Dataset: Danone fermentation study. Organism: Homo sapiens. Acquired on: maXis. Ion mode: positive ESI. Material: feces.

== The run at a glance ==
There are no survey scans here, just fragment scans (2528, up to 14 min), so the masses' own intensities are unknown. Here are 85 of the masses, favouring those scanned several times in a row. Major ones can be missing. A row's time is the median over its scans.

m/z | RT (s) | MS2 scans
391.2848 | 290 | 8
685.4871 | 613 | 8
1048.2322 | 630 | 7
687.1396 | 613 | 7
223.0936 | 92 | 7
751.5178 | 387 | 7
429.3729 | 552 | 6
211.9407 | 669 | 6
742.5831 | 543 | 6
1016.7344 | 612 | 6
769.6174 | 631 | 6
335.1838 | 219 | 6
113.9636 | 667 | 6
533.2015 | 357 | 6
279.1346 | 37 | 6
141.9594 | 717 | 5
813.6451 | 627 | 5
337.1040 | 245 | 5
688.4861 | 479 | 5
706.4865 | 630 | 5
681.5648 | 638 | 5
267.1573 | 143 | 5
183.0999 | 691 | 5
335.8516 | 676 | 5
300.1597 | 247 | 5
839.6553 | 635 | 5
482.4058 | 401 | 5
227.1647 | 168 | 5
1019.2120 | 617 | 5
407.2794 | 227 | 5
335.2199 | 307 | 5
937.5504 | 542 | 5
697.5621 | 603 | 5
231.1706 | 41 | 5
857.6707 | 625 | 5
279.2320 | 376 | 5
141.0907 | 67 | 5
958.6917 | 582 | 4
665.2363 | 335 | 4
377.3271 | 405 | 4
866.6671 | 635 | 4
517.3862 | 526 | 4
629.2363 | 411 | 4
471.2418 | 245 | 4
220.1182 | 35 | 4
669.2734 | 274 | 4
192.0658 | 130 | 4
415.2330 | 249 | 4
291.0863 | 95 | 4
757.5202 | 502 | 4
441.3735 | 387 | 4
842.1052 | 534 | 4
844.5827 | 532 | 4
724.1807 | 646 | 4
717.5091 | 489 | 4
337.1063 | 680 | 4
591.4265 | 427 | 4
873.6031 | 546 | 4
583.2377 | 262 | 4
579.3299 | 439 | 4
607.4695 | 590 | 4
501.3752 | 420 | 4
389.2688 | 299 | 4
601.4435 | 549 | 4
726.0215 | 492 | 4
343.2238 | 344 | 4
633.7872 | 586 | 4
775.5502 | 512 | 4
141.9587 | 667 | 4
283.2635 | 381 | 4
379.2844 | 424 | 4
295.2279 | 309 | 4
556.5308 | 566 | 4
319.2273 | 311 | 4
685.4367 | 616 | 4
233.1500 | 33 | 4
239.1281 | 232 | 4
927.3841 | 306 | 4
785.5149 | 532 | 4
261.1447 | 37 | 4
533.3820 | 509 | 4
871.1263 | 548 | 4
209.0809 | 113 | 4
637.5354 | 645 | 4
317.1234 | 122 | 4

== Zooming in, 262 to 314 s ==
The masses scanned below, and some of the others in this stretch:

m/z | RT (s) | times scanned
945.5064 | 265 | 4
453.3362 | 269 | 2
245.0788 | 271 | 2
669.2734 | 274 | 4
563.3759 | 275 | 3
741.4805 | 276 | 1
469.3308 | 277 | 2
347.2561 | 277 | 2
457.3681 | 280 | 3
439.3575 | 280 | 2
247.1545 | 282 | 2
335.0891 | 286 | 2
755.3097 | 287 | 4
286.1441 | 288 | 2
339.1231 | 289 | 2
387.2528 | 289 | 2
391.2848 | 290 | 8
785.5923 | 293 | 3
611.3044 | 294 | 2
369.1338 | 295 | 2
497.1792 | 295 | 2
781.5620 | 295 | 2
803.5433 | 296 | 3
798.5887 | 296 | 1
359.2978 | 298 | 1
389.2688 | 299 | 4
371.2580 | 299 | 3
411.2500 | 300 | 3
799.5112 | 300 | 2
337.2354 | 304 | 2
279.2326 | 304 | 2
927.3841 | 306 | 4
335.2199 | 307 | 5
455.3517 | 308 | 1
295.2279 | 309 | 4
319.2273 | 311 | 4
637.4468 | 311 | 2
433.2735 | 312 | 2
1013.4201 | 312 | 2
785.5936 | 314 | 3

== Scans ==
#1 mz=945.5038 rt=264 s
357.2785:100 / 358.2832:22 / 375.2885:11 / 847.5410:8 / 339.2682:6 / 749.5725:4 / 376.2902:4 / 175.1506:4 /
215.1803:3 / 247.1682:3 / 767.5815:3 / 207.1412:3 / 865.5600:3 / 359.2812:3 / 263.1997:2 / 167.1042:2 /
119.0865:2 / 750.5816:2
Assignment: Ion formula C48H81O14S2+; adduct and structure open. Confidence 0.99. Likely class: Steroids and steroid derivatives.
Annotated peaks:
  m/z 847.5410 C48H79O10S+ loss of H2O4S
  m/z 749.5725 C45H81O6S+
  m/z 375.2885 C24H39O3+
  m/z 357.2785 C24H37O2+
  m/z 339.2682 C24H35O+
Structure candidates for C24H40O7S [2M+H]+, most likely first:
  Ursodeoxycholic acid 3-sulfate, CC(CCC(=O)O)C1CCC2C3C(O)CC4CC(OS(=O)(=O)O)CCC4(C)C3CCC12C, p=0.13
  CC(CCC(=O)O)C1CCC2C3CCC4CC(OS(=O)(=O)O)CCC4(C)C3CC(O)C12C, p=0.12
  deoxycholic acid 12-sulfate, CC(CCC(=O)O)C1CCC2C3CCC4CC(O)CCC4(C)C3CC(OS(=O)(=O)O)C12C, p=0.06
  Chenodeoxycholic acid sulfate, CC(CCC(=O)O)C1CCC2C3C(OS(=O)(=O)O)CC4CC(O)CCC4(C)C3CCC12C, p=0.04
  something else, p=0.65

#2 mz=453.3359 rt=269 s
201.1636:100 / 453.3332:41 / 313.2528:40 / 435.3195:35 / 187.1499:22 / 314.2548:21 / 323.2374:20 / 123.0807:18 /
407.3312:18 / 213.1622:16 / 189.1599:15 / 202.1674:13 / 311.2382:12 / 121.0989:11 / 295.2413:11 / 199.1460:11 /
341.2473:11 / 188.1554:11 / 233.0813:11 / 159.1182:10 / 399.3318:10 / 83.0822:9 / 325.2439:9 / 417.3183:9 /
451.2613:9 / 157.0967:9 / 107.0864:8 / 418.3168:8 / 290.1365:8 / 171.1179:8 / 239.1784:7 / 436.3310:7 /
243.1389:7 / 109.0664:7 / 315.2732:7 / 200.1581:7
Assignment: Ion formula C30H45O3+; adduct and structure open. Confidence 1.00.
Annotated peaks:
  m/z 453.3332 C30H45O3+ precursor
  m/z 407.3312 C29H43O+ loss of CH2O2
  m/z 341.2473 C23H33O2+
  m/z 323.2374 C23H31O+
  m/z 313.2528 C22H33O+
  m/z 311.2382 C22H31O+
  m/z 295.2413 C22H31+
  m/z 243.1389 C16H19O2+
  m/z 239.1784 C18H23+
  m/z 201.1636 C15H21+
  m/z 123.0807 C8H11O+
  m/z 107.0864 C8H11+
Structure candidates, most likely first:
  euscaphic acid, CC1CCC2(C(=O)O)CCC3(C)C(=CCC4C5(C)CC(O)C(O)C(C)(C)C5CCC43C)C2C1(C)O as [M+H-2H2O]+, p=0.04
  CC1=CC(CC(C)C2CCC3(C)C4=CCC5C(C)(CCC(O)C5(C)C)C4=CCC23C)OC1=O as [M+H]+, p=0.04
  Sculponeatic acid, CC1(C)C=C(CO)C2(C)C1CCC1(C)C2CC=C2C3C(O)C(C)(C)CCC3(C(=O)O)CCC21C as [M+H-H2O]+, p=0.03
  something else, p=0.89

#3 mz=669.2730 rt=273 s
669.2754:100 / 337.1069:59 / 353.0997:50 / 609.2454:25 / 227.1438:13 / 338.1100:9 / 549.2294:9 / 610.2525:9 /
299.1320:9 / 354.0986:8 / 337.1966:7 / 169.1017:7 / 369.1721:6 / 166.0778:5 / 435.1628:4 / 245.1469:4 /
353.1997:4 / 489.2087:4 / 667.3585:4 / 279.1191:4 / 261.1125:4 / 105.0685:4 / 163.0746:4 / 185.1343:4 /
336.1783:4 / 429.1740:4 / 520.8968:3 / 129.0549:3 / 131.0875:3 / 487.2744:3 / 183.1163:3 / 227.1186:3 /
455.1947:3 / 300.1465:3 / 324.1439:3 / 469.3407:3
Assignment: Ion formula probably C30H46NaO15+. A better scan would help confirm this. Confidence 0.81.
Annotated peaks:
  m/z 669.2754 C30H46NaO15+ precursor
  m/z 549.2294 C26H38NaO11+
  m/z 489.2087 C24H34NaO9+
  m/z 435.1628 C20H28NaO9+
  m/z 337.1966 C26H25+
  m/z 337.1069 C20H17O5+
  m/z 279.1191 C13H20NaO5+
  m/z 261.1125 C15H17O4+
  m/z 227.1438 C16H19O+
  m/z 183.1163 C14H15+
  m/z 169.1017 C13H13+
  m/z 163.0746 C10H11O2+
  m/z 129.0549 C6H9O3+

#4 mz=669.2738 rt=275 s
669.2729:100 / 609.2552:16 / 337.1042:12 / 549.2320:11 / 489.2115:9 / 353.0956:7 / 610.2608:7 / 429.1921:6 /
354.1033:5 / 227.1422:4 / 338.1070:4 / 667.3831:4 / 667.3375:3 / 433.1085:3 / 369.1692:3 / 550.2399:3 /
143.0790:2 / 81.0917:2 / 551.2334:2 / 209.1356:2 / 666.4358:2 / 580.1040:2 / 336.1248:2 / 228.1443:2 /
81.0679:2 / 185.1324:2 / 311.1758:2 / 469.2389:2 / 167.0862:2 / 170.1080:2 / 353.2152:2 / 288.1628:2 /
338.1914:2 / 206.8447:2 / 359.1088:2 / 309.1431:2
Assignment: Ion formula probably C30H46NaO15+. A better scan would help confirm this. Confidence 0.81.
Annotated peaks:
  m/z 669.2729 C30H46NaO15+ precursor
  m/z 609.2552 C30H41O13+
  m/z 489.2115 C24H34NaO9+
  m/z 469.2389 C22H38NaO9+
  m/z 433.1085 C19H22NaO10+
  m/z 369.1692 C20H26NaO5+
  m/z 359.1088 C17H20NaO7+
  m/z 227.1422 C16H19O+
  m/z 185.1324 C14H17+
  m/z 167.0862 C13H11+

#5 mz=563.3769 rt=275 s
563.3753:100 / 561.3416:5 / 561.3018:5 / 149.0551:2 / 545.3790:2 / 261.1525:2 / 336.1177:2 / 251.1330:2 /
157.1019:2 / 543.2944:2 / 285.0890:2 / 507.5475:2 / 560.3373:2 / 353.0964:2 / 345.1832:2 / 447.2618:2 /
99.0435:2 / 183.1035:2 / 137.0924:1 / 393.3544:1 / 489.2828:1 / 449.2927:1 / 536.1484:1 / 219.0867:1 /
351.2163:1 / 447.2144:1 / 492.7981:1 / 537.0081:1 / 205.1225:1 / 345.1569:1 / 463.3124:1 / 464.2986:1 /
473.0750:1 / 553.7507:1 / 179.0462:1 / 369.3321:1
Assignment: Ion formula C27H56NaO10+; adduct and structure open. This ion alone may not settle the call.

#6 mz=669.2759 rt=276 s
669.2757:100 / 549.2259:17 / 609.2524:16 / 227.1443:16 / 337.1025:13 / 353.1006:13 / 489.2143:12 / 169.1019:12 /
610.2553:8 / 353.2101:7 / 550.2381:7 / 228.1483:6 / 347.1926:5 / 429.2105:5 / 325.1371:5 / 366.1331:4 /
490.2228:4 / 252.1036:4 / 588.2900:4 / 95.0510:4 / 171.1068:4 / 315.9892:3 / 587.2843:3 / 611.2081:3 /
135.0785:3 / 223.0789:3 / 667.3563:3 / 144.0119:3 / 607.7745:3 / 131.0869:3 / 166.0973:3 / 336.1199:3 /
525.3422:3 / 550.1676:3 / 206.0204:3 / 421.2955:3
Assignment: Ion formula probably C30H46NaO15+. A better scan would help confirm this.

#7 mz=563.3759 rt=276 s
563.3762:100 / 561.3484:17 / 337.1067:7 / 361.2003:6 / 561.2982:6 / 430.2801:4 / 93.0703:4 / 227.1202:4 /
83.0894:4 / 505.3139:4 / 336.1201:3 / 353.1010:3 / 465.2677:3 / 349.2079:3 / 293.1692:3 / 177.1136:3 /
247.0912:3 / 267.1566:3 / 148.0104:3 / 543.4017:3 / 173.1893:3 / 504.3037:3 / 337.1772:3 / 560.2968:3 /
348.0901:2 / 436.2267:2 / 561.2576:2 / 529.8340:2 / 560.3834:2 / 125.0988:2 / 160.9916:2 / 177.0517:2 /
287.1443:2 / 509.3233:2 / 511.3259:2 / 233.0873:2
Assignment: Ion formula C27H56NaO10+; adduct and structure open. This ion alone may not settle the call.

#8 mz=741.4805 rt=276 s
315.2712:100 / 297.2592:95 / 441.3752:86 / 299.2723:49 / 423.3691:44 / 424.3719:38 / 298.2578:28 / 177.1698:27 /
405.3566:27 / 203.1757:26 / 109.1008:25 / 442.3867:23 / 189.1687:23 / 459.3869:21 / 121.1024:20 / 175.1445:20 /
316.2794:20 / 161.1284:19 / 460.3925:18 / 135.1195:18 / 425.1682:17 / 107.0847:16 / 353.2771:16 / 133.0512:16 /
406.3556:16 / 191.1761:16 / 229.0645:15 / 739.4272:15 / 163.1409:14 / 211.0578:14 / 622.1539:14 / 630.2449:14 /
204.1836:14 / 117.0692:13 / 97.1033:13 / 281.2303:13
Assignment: By mass alone: 161.1284 C7H17N2O2+, 117.0692 C9H9+, 109.1008 C8H13+, 107.0847 C8H11+. No formula scored well. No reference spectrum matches.

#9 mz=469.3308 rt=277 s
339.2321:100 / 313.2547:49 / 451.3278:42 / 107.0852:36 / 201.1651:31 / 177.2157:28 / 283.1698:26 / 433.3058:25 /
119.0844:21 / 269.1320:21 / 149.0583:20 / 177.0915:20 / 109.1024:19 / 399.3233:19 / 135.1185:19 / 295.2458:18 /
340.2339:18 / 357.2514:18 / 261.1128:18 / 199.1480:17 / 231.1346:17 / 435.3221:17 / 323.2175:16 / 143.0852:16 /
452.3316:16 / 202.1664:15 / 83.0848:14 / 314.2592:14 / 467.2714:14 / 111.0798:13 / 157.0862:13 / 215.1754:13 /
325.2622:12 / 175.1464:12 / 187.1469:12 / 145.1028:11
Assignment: Ion formula C30H45O4+; adduct and structure open.

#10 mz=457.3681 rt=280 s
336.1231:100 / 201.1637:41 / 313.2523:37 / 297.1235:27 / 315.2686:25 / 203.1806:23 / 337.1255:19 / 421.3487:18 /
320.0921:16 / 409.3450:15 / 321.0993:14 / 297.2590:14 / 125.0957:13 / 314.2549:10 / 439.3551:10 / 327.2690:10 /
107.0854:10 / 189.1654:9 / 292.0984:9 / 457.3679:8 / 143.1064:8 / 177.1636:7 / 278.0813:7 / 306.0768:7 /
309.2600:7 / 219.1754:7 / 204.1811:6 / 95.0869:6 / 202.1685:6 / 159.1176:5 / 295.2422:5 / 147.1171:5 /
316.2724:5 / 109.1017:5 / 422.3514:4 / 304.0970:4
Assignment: Ion C30H49O3+, likely [M+H]+ of C30H48O3; structure open.

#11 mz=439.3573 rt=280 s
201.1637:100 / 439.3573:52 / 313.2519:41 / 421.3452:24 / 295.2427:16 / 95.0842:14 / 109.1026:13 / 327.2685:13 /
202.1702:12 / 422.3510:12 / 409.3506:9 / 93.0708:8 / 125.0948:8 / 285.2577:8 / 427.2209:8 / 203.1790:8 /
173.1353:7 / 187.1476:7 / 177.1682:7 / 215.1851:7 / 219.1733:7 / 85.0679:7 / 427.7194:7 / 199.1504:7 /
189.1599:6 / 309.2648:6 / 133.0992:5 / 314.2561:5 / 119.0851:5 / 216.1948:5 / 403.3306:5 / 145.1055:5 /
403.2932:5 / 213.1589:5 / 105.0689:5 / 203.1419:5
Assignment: Appears at about the same time as scan 10, and the two masses fit one molecule, C30H48O3, as [M+H]+ there and [M+H-H2O]+ here. That would make the ion C30H47O2+.
Annotated peaks:
  m/z 439.3573 C30H47O2+ precursor
  m/z 421.3452 C30H45O+ loss of H2O
  m/z 327.2685 C23H35O+
  m/z 313.2519 C22H33O+
  m/z 295.2427 C22H31+
  m/z 285.2577 C21H33+
  m/z 219.1733 C15H23O+
  m/z 203.1790 C15H23+
  m/z 201.1637 C15H21+
  m/z 187.1476 C14H19+
  m/z 119.0851 C9H11+
  m/z 93.0708 C7H9+

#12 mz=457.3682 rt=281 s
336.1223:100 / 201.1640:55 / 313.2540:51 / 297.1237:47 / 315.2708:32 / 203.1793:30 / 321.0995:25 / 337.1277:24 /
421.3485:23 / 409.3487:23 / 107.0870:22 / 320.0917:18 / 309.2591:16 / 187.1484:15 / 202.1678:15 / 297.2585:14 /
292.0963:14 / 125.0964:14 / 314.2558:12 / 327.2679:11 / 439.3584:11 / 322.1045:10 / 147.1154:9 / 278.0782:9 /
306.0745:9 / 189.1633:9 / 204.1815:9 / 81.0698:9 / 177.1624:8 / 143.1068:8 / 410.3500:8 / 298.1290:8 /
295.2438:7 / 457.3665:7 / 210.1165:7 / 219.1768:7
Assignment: Ion C30H49O3+, likely [M+H]+ of C30H48O3; structure open.

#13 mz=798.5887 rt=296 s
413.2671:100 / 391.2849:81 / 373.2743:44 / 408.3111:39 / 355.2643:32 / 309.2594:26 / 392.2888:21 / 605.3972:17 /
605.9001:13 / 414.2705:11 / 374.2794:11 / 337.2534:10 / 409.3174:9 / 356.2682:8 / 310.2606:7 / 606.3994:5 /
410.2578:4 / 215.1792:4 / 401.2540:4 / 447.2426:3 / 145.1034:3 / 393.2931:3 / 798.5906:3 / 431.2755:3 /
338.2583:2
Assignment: Ion formula C48H80NO8+; adduct and structure open. This ion alone may not settle the call. Confidence 0.94.
Annotated peaks:
  m/z 798.5906 C48H80NO8+ precursor
  m/z 413.2671 C26H37O4+
  m/z 408.3111 C24H42NO4+
  m/z 391.2849 C24H39O4+
  m/z 373.2743 C24H37O3+
  m/z 355.2643 C24H35O2+
  m/z 337.2534 C24H33O+

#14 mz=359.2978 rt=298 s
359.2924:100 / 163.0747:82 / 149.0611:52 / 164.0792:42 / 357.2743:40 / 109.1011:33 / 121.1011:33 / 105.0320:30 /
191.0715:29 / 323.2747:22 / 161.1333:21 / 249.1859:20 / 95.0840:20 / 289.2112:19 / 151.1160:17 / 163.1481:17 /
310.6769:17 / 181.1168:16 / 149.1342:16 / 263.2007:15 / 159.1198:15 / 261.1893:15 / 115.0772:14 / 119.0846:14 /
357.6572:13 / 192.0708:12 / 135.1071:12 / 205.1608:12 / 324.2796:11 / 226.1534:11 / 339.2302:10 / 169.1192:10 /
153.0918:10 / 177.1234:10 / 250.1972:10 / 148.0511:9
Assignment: By mass alone: 153.0918 C9H13O2+, 121.1011 C9H13+, 109.1011 C8H13+. No formula scored well. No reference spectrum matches.

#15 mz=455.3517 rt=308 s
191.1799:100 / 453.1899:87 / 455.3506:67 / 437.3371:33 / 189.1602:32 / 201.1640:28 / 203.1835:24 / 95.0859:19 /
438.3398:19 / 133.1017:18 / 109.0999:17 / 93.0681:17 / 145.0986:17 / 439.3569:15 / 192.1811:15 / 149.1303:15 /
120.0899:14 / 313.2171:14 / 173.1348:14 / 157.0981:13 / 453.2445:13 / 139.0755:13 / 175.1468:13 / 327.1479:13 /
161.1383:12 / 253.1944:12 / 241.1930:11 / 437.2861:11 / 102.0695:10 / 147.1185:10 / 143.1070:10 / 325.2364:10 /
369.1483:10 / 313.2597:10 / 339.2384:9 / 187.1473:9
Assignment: Ion formula C30H47O3+; adduct and structure open.

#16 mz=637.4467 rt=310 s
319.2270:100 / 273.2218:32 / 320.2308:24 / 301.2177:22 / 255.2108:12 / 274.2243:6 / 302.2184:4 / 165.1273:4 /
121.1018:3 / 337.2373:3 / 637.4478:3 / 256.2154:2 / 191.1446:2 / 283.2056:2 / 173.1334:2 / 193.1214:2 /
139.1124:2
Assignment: Ion formula C40H61O6+; adduct and structure open. Confidence 1.00.
Annotated peaks:
  m/z 637.4478 C40H61O6+ precursor
  m/z 319.2270 C20H31O3+
  m/z 301.2177 C20H29O2+
  m/z 273.2218 C19H29O+
  m/z 255.2108 C19H27+
  m/z 165.1273 C11H17O+

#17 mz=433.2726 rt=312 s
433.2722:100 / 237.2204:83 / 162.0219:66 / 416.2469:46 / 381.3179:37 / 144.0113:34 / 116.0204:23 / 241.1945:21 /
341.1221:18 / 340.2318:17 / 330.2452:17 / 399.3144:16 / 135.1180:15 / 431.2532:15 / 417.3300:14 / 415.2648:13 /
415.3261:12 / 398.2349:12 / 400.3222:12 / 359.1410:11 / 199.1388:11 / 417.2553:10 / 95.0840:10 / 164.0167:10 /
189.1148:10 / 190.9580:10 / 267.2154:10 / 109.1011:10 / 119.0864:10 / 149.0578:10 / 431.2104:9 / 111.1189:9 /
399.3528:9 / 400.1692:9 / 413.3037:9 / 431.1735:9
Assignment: Mass differences fit NH3 to 416.2469, H2O + NH3 to 398.2349. By mass alone: 109.1011 C8H13+. Tentative formulas, best first: C21H41N2O5S+ 0.32. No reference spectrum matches.

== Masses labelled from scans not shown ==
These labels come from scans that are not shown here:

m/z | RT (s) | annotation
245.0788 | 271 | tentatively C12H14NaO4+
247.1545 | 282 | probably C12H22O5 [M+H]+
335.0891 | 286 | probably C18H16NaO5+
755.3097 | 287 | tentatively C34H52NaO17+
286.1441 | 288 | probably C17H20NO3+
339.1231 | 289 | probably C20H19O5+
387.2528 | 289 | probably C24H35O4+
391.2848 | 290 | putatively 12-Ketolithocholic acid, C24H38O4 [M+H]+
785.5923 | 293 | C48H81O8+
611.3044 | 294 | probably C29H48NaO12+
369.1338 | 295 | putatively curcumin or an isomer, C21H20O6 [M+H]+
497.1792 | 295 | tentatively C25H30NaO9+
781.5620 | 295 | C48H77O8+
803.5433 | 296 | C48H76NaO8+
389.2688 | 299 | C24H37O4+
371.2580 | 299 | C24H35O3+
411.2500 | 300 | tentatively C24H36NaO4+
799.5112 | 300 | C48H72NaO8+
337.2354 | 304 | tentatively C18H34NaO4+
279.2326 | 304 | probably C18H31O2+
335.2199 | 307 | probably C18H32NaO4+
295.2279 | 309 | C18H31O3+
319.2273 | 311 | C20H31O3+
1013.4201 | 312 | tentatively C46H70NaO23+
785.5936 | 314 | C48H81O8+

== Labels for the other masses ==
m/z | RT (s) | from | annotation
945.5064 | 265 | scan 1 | C48H81O14S2+
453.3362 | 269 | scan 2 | C30H45O3+
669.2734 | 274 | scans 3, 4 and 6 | tentatively C30H46NaO15+
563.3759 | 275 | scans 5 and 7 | probably C27H56NaO10+
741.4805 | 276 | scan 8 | no label
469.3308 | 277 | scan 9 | probably C30H45O4+
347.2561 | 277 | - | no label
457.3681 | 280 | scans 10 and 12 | probably C30H48O3 [M+H]+
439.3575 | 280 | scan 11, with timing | probably [M+H-H2O]+ of the molecule that gives 457.3681 (C30H48O3)
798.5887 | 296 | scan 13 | probably C48H80NO8+
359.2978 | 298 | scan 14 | no label
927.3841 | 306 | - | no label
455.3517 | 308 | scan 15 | probably C30H47O3+
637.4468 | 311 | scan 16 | C40H61O6+
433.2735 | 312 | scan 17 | no label

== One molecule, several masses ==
- At 280 s, 2 masses probably come from one molecule, C30H48O3: 457.3681 [M+H]+ and 439.3575 [M+H-H2O]+.